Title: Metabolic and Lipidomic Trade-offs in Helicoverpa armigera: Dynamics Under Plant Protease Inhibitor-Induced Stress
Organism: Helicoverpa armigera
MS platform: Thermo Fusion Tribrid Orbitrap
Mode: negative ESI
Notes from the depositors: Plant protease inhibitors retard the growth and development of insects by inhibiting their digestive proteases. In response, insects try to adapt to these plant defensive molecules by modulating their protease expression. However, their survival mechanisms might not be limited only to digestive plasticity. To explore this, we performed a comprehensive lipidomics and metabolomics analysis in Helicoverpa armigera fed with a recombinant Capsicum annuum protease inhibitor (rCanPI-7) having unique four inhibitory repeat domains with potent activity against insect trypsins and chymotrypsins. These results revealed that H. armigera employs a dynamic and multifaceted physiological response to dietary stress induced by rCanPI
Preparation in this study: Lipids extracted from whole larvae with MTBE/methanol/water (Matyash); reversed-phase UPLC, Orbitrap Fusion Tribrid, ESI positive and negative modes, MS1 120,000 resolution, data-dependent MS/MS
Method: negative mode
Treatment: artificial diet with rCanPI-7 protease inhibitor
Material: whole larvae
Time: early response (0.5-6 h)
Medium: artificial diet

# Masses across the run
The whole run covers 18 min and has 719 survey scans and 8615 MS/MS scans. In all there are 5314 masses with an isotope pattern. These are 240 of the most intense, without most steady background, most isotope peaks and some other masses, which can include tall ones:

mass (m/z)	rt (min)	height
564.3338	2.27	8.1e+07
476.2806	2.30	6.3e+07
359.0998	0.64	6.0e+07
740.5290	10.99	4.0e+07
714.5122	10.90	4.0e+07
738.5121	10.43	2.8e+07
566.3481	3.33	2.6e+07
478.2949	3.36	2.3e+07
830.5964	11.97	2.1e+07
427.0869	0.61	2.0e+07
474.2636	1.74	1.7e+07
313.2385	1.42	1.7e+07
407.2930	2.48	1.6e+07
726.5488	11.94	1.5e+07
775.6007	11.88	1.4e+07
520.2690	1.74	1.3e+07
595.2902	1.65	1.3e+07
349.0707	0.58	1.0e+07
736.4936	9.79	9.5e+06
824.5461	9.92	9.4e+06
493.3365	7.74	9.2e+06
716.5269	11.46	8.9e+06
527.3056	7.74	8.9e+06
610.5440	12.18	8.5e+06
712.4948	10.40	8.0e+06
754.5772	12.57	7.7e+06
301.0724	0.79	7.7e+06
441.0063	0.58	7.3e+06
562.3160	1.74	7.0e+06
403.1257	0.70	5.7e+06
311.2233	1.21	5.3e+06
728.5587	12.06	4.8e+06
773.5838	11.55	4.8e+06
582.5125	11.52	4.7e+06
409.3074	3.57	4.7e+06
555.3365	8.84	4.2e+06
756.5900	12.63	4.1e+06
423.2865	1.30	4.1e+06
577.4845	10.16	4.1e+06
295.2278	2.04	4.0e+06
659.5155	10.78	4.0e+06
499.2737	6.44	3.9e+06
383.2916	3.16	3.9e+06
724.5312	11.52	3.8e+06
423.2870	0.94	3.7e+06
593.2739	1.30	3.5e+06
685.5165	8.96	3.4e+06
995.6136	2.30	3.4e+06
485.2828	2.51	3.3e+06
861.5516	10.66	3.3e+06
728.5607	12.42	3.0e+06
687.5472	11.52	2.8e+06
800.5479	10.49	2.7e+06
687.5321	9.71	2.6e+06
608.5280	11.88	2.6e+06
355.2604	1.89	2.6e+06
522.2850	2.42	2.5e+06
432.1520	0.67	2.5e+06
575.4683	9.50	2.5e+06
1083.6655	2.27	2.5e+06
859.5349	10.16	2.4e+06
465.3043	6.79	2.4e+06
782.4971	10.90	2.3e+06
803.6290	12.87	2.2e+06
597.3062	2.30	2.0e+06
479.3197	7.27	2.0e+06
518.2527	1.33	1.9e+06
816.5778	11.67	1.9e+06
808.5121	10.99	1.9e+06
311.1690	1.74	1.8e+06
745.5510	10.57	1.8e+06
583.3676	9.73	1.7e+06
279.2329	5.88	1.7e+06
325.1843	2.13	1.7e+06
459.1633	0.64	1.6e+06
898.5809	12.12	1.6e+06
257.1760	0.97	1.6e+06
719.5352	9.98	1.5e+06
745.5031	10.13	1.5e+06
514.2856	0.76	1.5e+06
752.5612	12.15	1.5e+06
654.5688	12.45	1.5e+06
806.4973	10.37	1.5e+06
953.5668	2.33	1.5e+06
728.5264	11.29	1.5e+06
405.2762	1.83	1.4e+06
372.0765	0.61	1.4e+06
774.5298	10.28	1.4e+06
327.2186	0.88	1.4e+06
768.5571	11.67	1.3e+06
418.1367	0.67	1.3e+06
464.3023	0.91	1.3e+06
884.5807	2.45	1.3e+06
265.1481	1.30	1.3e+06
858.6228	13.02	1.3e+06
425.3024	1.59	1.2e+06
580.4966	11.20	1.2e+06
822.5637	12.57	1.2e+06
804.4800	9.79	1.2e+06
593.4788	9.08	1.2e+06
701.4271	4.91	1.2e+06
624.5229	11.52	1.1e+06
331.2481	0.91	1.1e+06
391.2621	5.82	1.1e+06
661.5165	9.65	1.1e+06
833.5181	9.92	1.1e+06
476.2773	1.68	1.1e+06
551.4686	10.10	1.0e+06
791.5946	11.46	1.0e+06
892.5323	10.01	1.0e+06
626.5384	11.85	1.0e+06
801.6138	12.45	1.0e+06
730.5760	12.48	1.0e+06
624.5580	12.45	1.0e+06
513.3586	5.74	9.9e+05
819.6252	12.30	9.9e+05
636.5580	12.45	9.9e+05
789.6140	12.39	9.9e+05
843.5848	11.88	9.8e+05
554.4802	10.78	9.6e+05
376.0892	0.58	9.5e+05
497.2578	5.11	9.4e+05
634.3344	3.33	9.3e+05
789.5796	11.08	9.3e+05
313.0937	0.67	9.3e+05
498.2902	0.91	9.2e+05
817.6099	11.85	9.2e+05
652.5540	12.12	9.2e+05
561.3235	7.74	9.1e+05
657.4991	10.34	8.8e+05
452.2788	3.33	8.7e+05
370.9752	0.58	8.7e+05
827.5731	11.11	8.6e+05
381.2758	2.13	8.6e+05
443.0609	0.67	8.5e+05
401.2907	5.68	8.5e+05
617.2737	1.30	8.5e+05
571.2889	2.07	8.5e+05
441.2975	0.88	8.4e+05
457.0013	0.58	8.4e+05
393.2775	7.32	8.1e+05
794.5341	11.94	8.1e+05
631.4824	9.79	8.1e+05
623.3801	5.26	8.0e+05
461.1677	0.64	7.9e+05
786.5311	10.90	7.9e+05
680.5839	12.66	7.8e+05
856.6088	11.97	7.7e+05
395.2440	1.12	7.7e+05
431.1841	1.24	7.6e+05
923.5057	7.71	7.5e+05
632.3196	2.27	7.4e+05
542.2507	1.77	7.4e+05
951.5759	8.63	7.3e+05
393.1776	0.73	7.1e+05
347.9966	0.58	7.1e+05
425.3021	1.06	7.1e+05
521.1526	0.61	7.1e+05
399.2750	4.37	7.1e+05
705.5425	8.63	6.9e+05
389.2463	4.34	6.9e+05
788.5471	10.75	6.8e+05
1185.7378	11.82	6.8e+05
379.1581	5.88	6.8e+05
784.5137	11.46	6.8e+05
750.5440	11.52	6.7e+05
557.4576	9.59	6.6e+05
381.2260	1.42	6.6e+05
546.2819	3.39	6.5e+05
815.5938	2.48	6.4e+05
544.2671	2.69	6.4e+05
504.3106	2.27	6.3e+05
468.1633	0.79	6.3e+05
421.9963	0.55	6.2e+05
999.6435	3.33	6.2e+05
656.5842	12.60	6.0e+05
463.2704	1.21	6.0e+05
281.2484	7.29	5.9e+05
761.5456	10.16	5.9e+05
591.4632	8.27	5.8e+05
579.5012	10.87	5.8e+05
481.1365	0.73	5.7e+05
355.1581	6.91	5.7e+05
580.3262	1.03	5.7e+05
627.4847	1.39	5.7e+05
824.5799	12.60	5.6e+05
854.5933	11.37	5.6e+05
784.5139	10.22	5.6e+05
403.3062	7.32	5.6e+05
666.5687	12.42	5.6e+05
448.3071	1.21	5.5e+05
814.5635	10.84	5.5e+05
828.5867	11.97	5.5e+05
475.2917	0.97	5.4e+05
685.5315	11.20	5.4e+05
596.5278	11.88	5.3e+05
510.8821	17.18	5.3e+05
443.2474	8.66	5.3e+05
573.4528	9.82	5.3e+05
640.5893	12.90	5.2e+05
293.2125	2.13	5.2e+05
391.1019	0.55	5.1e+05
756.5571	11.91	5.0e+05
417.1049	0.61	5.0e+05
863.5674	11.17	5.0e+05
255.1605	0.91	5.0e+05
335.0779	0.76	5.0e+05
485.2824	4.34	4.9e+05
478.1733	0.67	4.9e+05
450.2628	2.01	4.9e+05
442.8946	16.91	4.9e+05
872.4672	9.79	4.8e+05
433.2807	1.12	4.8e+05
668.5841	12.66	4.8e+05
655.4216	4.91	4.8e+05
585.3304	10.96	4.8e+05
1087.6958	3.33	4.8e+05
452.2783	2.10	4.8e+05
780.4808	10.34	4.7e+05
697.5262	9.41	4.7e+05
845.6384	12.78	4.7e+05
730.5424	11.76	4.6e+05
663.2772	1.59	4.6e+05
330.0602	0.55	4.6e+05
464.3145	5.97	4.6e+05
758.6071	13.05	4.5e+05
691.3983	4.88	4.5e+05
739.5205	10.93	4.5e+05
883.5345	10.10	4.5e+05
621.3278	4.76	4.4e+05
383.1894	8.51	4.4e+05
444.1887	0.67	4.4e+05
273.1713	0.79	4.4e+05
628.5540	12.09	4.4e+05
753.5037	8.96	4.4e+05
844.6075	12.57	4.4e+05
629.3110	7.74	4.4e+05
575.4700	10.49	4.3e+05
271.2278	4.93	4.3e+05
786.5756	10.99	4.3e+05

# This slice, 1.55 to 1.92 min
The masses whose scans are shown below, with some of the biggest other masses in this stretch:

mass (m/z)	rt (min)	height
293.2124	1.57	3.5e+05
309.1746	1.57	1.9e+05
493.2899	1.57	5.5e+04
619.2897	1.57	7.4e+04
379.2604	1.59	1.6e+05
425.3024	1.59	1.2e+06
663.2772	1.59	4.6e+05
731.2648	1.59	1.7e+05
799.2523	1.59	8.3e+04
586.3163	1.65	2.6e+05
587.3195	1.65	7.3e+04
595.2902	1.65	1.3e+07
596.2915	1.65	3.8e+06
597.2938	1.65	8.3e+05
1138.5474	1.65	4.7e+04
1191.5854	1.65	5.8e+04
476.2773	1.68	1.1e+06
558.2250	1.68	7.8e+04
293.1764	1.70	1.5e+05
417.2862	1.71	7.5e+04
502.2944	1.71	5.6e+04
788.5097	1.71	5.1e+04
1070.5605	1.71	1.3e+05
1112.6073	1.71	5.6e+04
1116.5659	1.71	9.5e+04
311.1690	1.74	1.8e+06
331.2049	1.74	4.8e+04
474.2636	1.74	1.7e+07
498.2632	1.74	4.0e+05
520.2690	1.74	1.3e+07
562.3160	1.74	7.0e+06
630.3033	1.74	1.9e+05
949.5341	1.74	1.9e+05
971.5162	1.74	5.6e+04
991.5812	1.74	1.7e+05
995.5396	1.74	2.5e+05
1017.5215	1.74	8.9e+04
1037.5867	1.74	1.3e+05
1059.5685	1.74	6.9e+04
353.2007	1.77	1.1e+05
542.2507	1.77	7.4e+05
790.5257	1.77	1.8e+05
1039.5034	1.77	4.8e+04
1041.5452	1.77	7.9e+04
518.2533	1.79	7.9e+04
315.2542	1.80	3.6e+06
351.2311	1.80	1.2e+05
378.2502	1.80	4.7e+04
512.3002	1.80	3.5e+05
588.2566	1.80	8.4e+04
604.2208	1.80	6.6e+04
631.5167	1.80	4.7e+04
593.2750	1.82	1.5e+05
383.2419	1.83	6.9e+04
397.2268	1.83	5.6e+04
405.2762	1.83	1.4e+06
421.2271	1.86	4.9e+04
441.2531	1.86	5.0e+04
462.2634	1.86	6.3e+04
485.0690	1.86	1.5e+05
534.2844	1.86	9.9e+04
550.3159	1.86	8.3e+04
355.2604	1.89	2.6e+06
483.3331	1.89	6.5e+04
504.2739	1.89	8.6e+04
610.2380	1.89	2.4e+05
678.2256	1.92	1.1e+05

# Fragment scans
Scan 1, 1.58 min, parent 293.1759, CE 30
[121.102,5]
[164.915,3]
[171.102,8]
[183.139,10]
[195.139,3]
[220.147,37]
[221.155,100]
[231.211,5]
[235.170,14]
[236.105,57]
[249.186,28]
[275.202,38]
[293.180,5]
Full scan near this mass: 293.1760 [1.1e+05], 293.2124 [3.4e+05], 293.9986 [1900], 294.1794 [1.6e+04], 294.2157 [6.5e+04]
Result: Composition C17H25O4-; not identified further.
Ranked candidates for C17H26O4 [M-H]-:
  CC(C)(C)C1=CC(O)(CCC(=O)O)C=C(C(C)(C)C)C1=O, p=0.09
  (3,5-ditert-butyl-4-hydroxyphenyl) 3-hydroxypropanoate, CC(C)(C)c1cc(OC(=O)CCO)cc(C(C)(C)C)c1O, p=0.05
  something else, p=0.86
Peaks:
  121.102 = C9H13- (C8H12O4 lost)
  171.102 = C9H15O3- (C8H10O lost)
  183.139 = C11H19O2- (C6H6O2 lost)
  220.147 = C14H20O2-•
  221.155 = C14H21O2- (C3H4O2 lost)
  235.170 = C15H23O2- (C2H2O2 lost)
  236.105 = C13H16O4-•
  249.186 = C16H25O2- (CO2 lost)

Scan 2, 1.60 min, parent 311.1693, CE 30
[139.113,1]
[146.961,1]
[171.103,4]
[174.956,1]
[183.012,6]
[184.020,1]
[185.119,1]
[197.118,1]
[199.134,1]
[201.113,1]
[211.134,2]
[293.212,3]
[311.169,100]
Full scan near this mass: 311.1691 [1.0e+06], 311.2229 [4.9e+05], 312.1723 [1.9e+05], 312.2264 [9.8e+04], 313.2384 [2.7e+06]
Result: Likely formula C17H28O3S ([M-H]-, ion C17H27O3S-). Likely class: Benzene and substituted derivatives.
Ranked candidates for C17H28O3S [M-H]-:
  4-undecan-2-ylbenzenesulfonic acid, CCCCCCCCCC(C)c1ccc(S(=O)(=O)O)cc1, p=0.08
  4-undecan-3-ylbenzenesulfonic acid, CCCCCCCCC(CC)c1ccc(S(=O)(=O)O)cc1, p=0.06
  something else, p=0.86
Peaks:
  139.113 = C9H15O- (C8H12O2S lost)
  171.103 = C9H15O3- (C8H12S lost)
  183.012 = C8H7O3S- (C9H20 lost)
  184.020 = C8H8O3S-•
  185.119 = C10H17O3- (C7H10S lost)
  197.118 = C11H17O3- (C6H10S lost)
  199.134 = C11H19O3- (C6H8S lost)
  211.134 = C12H19O3- (C5H8S lost)
  311.169 = precursor

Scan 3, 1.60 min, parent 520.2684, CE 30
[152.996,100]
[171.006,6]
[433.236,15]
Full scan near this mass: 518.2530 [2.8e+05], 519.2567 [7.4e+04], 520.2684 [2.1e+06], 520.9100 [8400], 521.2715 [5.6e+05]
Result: Composition C24H43NO9P-; not identified further. Likely class: Glycerophospholipids.
Peaks:
  152.996 = C3H6O5P-
  171.006 = C3H8O6P-
  433.236 = C21H38O7P- (C3H5NO2 lost)

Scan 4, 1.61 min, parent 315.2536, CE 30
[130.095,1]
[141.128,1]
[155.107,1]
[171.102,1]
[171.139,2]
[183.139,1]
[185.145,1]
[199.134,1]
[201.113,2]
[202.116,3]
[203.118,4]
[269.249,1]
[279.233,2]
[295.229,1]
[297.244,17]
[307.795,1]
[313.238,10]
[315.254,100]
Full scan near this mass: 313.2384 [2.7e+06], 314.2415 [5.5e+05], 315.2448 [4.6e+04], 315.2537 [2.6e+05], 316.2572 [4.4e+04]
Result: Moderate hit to 9,10-Dihydroxystearic acid, CCCCCCCCC(O)C(O)CCCCCCCC(=O)O; C18H36O4 as [M-H]-. The formula is firmer than the structure. The spectrum does not place double bonds or branches. Class: Fatty Acyls.
Peaks:
  141.128 = C9H17O- (C9H18O3 lost)
  155.107 = C9H15O2- (C9H20O2 lost)
  171.102 = C9H15O3- (C9H20O lost)
  171.139 = C10H19O2- (C8H16O2 lost)
  201.113 = C10H17O4- (C8H18 lost)
  279.233 = C18H31O2- (2 H2O lost)
  297.244 = C18H33O3- (H2O lost)
  315.254 = precursor

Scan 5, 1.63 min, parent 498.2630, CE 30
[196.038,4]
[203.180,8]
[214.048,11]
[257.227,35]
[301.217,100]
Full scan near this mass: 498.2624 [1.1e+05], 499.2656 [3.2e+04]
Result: Level 3: LPE 20:5 | C25H42NO7P | [M-H]-. The chain is known only by its carbons and double bonds.
Peaks:
  203.180 = C15H23-
  214.048 = C5H13NO6P-
  257.227 = C19H29-
  301.217 = C20H29O2- (C5H12NO5P lost)

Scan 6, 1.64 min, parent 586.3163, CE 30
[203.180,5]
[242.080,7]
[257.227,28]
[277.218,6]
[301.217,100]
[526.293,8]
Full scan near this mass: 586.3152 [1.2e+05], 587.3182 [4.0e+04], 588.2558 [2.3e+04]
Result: Lipid: LPC 20:5 (C28H48NO7P, [M+HCOO]-).
Peaks:
  203.180 = C15H23-
  242.080 = C7H17NO6P-
  257.227 = C19H29-
  277.218 = C18H29O2-
  301.217 = C20H29O2-
  526.293 = C27H45NO7P- (C2H4O2 lost)

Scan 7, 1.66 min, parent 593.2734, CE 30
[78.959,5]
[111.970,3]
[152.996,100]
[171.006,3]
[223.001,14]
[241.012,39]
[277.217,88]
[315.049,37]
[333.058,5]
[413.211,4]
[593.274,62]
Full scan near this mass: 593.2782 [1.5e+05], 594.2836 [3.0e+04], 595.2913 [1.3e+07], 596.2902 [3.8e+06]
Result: LPI 18:3, C27H47O12P, [M-H]-; lysophosphatidylinositol by its class-specific fragments.
Peaks:
  78.959 = O3P-
  152.996 = C3H6O5P-
  223.001 = C6H8O7P-
  241.012 = C6H10O8P-
  277.217 = C18H29O2-
  315.049 = C9H16O10P-
  333.058 = C9H18O11P-
  593.274 = precursor

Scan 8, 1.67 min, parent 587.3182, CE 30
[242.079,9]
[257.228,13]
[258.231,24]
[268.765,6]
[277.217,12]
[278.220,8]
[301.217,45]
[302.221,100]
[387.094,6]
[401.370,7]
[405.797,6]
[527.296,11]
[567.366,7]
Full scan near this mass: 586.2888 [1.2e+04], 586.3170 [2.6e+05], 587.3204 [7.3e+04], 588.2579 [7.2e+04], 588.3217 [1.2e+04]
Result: Composition C29H49NO9P-; not identified further. What was isolated is the M+1 isotope of that ion.

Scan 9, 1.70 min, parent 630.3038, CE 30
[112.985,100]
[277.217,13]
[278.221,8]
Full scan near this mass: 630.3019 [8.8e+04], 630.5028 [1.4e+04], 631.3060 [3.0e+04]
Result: Composition C28H50NNaO11P-; not identified further. Another ion of the same compound would help confirm this.
Peaks:
  112.985 = C2H2NaO4-
  277.217 = C18H29O2-

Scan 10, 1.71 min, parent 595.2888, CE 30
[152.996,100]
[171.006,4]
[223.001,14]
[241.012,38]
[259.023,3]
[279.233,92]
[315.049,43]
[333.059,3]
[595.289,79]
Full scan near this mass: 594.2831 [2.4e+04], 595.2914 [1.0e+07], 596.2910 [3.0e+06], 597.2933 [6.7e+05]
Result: Lipid: LPI 18:2 (C27H49O12P, [M-H]-).
Peaks:
  152.996 = C3H6O5P-
  223.001 = C6H8O7P-
  241.012 = C6H10O8P-
  279.233 = C18H31O2-
  315.049 = C9H16O10P-
  595.289 = precursor

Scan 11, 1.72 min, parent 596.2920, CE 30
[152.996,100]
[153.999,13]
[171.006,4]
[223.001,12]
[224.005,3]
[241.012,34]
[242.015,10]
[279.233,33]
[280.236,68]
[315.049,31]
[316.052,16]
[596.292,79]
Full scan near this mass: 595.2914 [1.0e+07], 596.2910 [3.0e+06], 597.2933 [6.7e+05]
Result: Composition C27H48O12P-; not identified further. Likely class: Glycerophospholipids. What was isolated is the M+1 isotope of that ion.

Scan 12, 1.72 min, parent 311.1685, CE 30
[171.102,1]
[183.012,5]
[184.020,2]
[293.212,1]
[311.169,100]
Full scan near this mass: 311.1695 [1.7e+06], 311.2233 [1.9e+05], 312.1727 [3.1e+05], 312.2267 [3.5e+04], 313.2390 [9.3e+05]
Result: Tentatively 4-undecan-3-ylbenzenesulfonic acid, CCCCCCCCC(CC)c1ccc(S(=O)(=O)O)cc1 or a related isomer (C17H28O3S, [M-H]-).
Ranked candidates for C17H28O3S [M-H]-:
  4-undecan-3-ylbenzenesulfonic acid, CCCCCCCCC(CC)c1ccc(S(=O)(=O)O)cc1, p=0.37
  4-undecylbenzenesulfonic acid, CCCCCCCCCCCc1ccc(S(=O)(=O)O)cc1, p=0.10
  4-undecan-2-ylbenzenesulfonic acid, CCCCCCCCCC(C)c1ccc(S(=O)(=O)O)cc1, p=0.04
  C11-LAS, CCCCCCC(CCCC)c1ccc(S(=O)(=O)O)cc1, p=0.03
  something else, p=0.46
Peaks:
  171.102 = C9H15O3- (C8H12S lost)
  183.012 = C8H7O3S- (C9H20 lost)
  184.020 = C8H8O3S-•
  311.169 = precursor

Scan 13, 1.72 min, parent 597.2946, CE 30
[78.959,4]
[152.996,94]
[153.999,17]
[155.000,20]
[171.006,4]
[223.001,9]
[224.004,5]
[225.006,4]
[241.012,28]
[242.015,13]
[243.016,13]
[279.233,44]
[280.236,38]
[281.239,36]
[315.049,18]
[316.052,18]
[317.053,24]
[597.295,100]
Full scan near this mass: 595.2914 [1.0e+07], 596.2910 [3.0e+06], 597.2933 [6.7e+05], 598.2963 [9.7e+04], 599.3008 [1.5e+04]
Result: Ion formula probably C27H48O12P-. What was isolated is the M+2 isotope of that ion.

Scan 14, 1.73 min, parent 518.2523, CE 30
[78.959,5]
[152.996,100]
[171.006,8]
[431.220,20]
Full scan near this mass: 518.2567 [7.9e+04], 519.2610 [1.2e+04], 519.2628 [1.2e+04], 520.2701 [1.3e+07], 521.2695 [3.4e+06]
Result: Lipid LPS 18:3 (C24H42NO9P, [M-H]-); chains and positions are not fixed.
Peaks:
  78.959 = O3P-
  152.996 = C3H6O5P-
  171.006 = C3H8O6P-
  431.220 = C21H36O7P- (C3H5NO2 lost)

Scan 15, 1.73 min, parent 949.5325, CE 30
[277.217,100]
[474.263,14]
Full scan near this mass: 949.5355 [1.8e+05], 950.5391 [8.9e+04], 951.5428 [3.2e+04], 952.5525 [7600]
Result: Ion formula probably C46H83N2O14P2-.
Peaks:
  277.217 = C18H29O2-

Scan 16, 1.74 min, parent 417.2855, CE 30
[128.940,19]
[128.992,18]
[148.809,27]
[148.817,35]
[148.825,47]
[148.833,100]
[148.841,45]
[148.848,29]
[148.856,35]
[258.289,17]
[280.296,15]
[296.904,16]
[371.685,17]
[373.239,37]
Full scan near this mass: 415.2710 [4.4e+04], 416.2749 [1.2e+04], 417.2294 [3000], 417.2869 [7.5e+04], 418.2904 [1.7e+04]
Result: Ion formula probably C22H41O7-. Another ion of the same compound would help confirm this. Some main peaks are unassigned, so the spectrum may be mixed.

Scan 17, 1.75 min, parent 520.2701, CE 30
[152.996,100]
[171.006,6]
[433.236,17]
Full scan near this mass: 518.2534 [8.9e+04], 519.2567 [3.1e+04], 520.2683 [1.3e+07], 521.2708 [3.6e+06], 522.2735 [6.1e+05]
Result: Composition C24H43NO9P-; not identified further. Likely class: Glycerophospholipids.
Peaks:
  152.996 = C3H6O5P-
  171.006 = C3H8O6P-
  433.236 = C21H38O7P- (C3H5NO2 lost)

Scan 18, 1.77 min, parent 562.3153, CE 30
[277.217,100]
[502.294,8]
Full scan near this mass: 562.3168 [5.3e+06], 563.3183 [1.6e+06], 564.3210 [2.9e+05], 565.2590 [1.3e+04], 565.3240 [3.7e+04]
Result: Likely formula C26H48NO7P ([M+HCOO]-, ion C27H49NO9P-). Likely class: Glycerophospholipids.
Peaks:
  277.217 = C18H29O2-
  502.294 = C25H45NO7P- (C2H4O2 lost)

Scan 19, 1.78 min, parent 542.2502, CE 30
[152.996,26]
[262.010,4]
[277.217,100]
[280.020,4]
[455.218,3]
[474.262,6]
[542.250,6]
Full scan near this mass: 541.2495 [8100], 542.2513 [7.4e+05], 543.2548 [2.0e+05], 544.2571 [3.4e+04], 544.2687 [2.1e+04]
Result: Elutes with scan 3, and the two masses fit one molecule, C23H42NO7P, as [M+HCOO]- there and [M-H+HCOONa]- here. Probably LPE 18:3, C23H42NO7P, as [M-H+HCOONa]-. Another ion of the same compound would help confirm this.
Peaks:
  277.217 = C18H29O2-
  280.020 = C6H12NNaO8P-
  542.250 = precursor

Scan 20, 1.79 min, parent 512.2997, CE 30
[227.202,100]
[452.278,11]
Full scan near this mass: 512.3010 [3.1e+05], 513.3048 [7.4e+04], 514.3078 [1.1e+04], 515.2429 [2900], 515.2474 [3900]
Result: A weak lead: LPC 14:0, C22H46NO7P, [M+HCOO]-.
Peaks:
  227.202 = C14H27O2-
  452.278 = C21H43NO7P- (C2H4O2 lost)

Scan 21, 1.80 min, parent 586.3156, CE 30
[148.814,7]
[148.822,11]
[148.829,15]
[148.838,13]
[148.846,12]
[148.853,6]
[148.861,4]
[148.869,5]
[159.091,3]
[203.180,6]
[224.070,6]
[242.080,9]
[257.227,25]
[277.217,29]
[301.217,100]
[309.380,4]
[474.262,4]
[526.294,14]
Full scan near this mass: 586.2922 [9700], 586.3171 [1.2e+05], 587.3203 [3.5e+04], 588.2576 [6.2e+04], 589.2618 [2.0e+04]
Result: Lipid: LPC 20:5 (C28H48NO7P, [M+HCOO]-).
Peaks:
  203.180 = C15H23-
  224.070 = C7H15NO5P-
  242.080 = C7H17NO6P-
  257.227 = C19H29-
  277.217 = C18H29O2-
  301.217 = C20H29O2-
  474.262 = C23H41NO7P- (C6H8O2 lost)
  526.294 = C27H45NO7P- (C2H4O2 lost)

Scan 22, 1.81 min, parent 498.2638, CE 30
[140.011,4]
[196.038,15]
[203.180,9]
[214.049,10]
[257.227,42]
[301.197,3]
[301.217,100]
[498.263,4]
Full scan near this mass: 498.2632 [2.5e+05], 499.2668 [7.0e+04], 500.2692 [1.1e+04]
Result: [M-H]- of LPE 20:5, C25H42NO7P (rule-based lipid annotation). Double-bond position and branching are not determined.
Peaks:
  140.011 = C2H7NO4P-
  196.038 = C5H11NO5P-
  203.180 = C15H23-
  214.049 = C5H13NO6P-
  257.227 = C19H29-
  301.217 = C20H29O2- (C5H12NO5P lost)
  498.263 = precursor

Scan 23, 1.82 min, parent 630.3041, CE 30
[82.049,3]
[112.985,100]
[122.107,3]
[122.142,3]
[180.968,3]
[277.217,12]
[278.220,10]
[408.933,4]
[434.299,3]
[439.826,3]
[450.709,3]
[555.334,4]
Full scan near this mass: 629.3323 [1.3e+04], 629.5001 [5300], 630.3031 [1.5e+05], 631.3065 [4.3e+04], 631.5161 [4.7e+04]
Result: Appears at about the same time as scan 18, and the two masses fit one molecule, C26H48NO7P, as [M+HCOO]- there and [M+HCOO+HCOONa]- here. So this ion is probably C28H50NNaO11P-.
Peaks:
  112.985 = C2H2NaO4-
  277.217 = C18H29O2-

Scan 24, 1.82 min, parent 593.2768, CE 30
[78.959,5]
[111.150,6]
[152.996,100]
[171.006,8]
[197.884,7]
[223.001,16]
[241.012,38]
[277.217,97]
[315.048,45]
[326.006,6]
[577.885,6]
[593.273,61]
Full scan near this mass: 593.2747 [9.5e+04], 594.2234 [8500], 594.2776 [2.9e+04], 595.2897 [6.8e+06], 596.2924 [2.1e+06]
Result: Level 3: LPI 18:3 | C27H47O12P | [M-H]-.
Peaks:
  78.959 = O3P-
  152.996 = C3H6O5P-
  171.006 = C3H8O6P-
  223.001 = C6H8O7P-
  241.012 = C6H10O8P-
  277.217 = C18H29O2-
  315.048 = C9H16O10P-
  593.273 = precursor

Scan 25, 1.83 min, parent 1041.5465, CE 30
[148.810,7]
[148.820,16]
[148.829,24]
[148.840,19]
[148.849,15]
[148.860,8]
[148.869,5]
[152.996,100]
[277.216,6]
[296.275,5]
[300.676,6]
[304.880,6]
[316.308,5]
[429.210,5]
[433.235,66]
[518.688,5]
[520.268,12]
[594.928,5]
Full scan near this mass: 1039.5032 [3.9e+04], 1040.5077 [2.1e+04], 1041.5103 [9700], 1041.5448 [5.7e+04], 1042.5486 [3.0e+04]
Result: Composition C48H87N2O18P2-; not identified further. Likely class: Glycerophospholipids. Another ion of the same compound would help confirm this.
Peaks:
  152.996 = C3H6O5P-
  277.216 = C18H29O2-

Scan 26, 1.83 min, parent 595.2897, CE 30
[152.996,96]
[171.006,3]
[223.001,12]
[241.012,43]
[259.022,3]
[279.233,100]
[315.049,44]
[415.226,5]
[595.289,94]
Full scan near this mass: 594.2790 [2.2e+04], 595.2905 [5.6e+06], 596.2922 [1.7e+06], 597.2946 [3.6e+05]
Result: Level 3: LPI 18:2 | C27H49O12P | [M-H]-. Double-bond position and branching are not determined.
Peaks:
  152.996 = C3H6O5P-
  223.001 = C6H8O7P-
  241.012 = C6H10O8P-
  279.233 = C18H31O2-
  315.049 = C9H16O10P-
  415.226 = C21H36O6P- (C6H12O6 lost)
  595.289 = precursor

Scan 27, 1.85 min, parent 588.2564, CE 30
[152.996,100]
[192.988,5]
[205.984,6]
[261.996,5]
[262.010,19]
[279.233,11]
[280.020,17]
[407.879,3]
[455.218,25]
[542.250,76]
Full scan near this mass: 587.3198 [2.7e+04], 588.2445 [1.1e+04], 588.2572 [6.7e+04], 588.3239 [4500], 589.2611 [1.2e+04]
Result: Appears at about the same time as scan 19, and together they fit one molecule, C23H42NO7P, as [M-H+HCOONa]- there and [M+CF3COO]- here. From this scan alone: Composition C25H44NNaO11P-; not identified further. Likely class: Glycerophospholipids. Another ion of the same compound would help confirm this.
Peaks:
  192.988 = C3H7NaO6P-
  205.984 = C3H6NNaO6P-
  262.010 = C6H10NNaO7P-
  279.233 = C18H31O2-
  280.020 = C6H12NNaO8P-
  542.250 = C24H42NNaO9P- (CH2O2 lost)

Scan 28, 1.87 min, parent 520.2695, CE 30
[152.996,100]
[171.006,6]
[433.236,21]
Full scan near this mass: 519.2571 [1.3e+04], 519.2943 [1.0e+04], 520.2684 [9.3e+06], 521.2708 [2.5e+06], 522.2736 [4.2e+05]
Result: Elutes with scan 19, and together they fit one molecule, C23H42NO7P, as [M-H+HCOONa]- there and [M+HCOO]- here. From this scan alone: LPS 18:2, C24H44NO9P, [M-H]- (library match). Compound class: lysophosphatidylserine.
Peaks:
  152.996 = C3H6O5P-
  171.006 = C3H8O6P-
  433.236 = C21H38O7P- (C3H5NO2 lost)

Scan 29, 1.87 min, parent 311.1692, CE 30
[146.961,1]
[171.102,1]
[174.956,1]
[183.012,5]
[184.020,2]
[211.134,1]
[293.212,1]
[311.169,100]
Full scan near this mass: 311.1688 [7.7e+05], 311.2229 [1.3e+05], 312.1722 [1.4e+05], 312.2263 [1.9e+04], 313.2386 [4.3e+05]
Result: Likely formula C17H28O3S ([M-H]-, ion C17H27O3S-). Likely class: Benzene and substituted derivatives.
Ranked candidates for C17H28O3S [M-H]-:
  4-undecan-2-ylbenzenesulfonic acid, CCCCCCCCCC(C)c1ccc(S(=O)(=O)O)cc1, p=0.08
  4-undecan-3-ylbenzenesulfonic acid, CCCCCCCCC(CC)c1ccc(S(=O)(=O)O)cc1, p=0.06
  something else, p=0.86
Peaks:
  171.102 = C9H15O3- (C8H12S lost)
  183.012 = C8H7O3S- (C9H20 lost)
  184.020 = C8H8O3S-•
  211.134 = C12H19O3- (C5H8S lost)
  311.169 = precursor

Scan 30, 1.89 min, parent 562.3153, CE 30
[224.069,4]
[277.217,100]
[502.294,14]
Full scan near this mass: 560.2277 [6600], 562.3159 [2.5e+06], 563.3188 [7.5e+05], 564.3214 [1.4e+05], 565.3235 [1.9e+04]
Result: Fragments are those of a lysophosphatidylcholine. Mass fits LPC 18:3, C26H48NO7P, as [M+HCOO]-.
Peaks:
  224.069 = C7H15NO5P-
  277.217 = C18H29O2-
  502.294 = C25H45NO7P- (C2H4O2 lost)

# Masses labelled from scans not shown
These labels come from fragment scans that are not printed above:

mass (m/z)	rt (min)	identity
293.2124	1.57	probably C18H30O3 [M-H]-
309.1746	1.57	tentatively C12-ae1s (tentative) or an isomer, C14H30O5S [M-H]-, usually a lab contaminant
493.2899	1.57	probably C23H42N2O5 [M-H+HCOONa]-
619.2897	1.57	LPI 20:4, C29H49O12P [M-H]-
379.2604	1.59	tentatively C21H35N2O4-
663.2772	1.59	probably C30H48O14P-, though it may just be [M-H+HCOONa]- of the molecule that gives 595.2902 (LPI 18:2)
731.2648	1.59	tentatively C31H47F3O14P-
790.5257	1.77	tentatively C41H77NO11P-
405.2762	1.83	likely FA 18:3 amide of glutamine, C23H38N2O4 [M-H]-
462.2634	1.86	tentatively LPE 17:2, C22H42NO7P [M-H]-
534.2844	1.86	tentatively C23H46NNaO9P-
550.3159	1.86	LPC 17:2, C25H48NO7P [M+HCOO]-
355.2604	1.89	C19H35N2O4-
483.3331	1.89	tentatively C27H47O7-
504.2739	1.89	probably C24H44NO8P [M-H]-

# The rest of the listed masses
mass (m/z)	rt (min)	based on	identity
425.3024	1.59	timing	probably [M-H]- of the molecule that gives 493.2899 (C23H42N2O5)
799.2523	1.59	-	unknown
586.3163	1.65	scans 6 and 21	LPC 20:5, C28H48NO7P [M+HCOO]-
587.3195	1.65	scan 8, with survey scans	probably an isotope peak of 586.3163
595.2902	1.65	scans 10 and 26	LPI 18:2, C27H49O12P [M-H]-
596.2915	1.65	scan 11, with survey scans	probably an isotope peak of 595.2902
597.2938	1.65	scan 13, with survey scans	probably an isotope peak of 595.2902
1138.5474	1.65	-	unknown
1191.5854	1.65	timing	probably [2M-H]- of the molecule that gives 595.2902 (LPI 18:2)
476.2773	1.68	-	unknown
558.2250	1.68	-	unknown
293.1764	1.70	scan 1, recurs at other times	C17H25O4- (perhaps background, or a peak's tail)
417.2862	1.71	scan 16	tentatively C22H41O7- (the spectrum may be mixed)
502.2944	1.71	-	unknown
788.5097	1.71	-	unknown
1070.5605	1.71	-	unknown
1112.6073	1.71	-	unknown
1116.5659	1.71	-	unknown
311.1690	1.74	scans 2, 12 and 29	tentatively 4-undecan-3-ylbenzenesulfonic acid or an isomer, C17H28O3S [M-H]-, usually a lab contaminant
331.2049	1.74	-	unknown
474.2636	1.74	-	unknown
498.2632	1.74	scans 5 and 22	LPE 20:5, C25H42NO7P [M-H]-
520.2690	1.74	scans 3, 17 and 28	putatively LPS 18:2, C24H44NO9P [M-H]-
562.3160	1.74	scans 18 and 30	LPC 18:3, C26H48NO7P [M+HCOO]-
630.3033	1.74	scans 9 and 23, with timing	probably [M+HCOO+HCOONa]- of the molecule that gives 562.3160 (LPC 18:3)
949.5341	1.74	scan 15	tentatively C46H83N2O14P2-, which with 995.5396, 971.5162 and 1017.5215 fits [M-H]- of C46H84N2O14P2
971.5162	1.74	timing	probably [M+Na-2H]- of the molecule that gives 949.5341 (tentatively C46H84N2O14P2)
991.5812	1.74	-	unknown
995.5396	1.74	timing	probably [M+HCOO]- of the molecule that gives 949.5341 (tentatively C46H84N2O14P2)
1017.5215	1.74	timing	probably [M-H+HCOONa]- of the molecule that gives 949.5341 (tentatively C46H84N2O14P2)
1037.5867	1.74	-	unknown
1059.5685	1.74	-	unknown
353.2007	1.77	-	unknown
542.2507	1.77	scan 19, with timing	likely LPE 18:3, C23H42NO7P [M-H+HCOONa]-, though it may just be [M+Na-2H]- of the molecule that gives 520.2690 (putatively LPS 18:2)
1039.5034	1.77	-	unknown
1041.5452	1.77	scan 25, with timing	probably [2M-H]- of the molecule that gives 520.2690 (putatively LPS 18:2)
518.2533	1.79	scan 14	LPS 18:3, C24H42NO9P [M-H]-
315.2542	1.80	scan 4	tentatively 9,10-Dihydroxystearic acid or an isomer, C18H36O4 [M-H]-
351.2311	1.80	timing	probably [M+Cl]- of the molecule that gives 315.2542 (tentatively 9,10-Dihydroxystearic acid or an isomer)
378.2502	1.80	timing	probably [M+NO3]- of the molecule that gives 315.2542 (tentatively 9,10-Dihydroxystearic acid or an isomer)
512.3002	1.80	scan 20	tentatively LPC 14:0, C22H46NO7P [M+HCOO]-
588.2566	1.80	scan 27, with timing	probably [M-H+HCOONa]- of the molecule that gives 520.2690 (putatively LPS 18:2)
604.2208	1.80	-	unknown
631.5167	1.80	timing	probably [2M-H]- of the molecule that gives 315.2542 (tentatively 9,10-Dihydroxystearic acid or an isomer)
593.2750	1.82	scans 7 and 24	LPI 18:3, C27H47O12P [M-H]-
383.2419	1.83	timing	probably [M-H+HCOONa]- of the molecule that gives 315.2542 (tentatively 9,10-Dihydroxystearic acid or an isomer)
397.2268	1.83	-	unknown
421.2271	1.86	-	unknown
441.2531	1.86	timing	probably [M+Cl]- of the molecule that gives 405.2762 (likely FA 18:3 amide of glutamine)
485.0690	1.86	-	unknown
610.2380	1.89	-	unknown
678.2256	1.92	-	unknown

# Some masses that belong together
- At 1.57 min, 2 masses probably come from one molecule, C23H42N2O5: 493.2899 [M-H+HCOONa]- and 425.3024 [M-H]-.
- At 1.65 min, 2 masses probably come from one molecule, LPI 18:2 (C27H49O12P): 595.2902 [M-H]- and 1191.5854 [2M-H]-.
- At 1.74 min, 3 masses probably come from one molecule, putatively LPS 18:2 (C24H44NO9P): 520.2690 [M-H]-, 588.2566 [M-H+HCOONa]- and 1041.5452 [2M-H]-.
- At 1.74 min, 2 masses probably come from one molecule, LPC 18:3 (C26H48NO7P): 562.3160 [M+HCOO]- and 630.3033 [M+HCOO+HCOONa]-.
- At 1.74 min, 4 masses probably come from one molecule, C46H84N2O14P2: 949.5341 [M-H]-, 995.5396 [M+HCOO]-, 971.5162 [M+Na-2H]- and 1017.5215 [M-H+HCOONa]-.
- At 1.80 min, 5 masses probably come from one molecule, tentatively 9,10-Dihydroxystearic acid or an isomer (C18H36O4): 315.2542 [M-H]-, 351.2311 [M+Cl]-, 378.2502 [M+NO3]-, 383.2419 [M-H+HCOONa]- and 631.5167 [2M-H]-.
- At 1.83 min, 2 masses probably come from one molecule, likely FA 18:3 amide of glutamine (C23H38N2O4): 405.2762 [M-H]- and 441.2531 [M+Cl]-.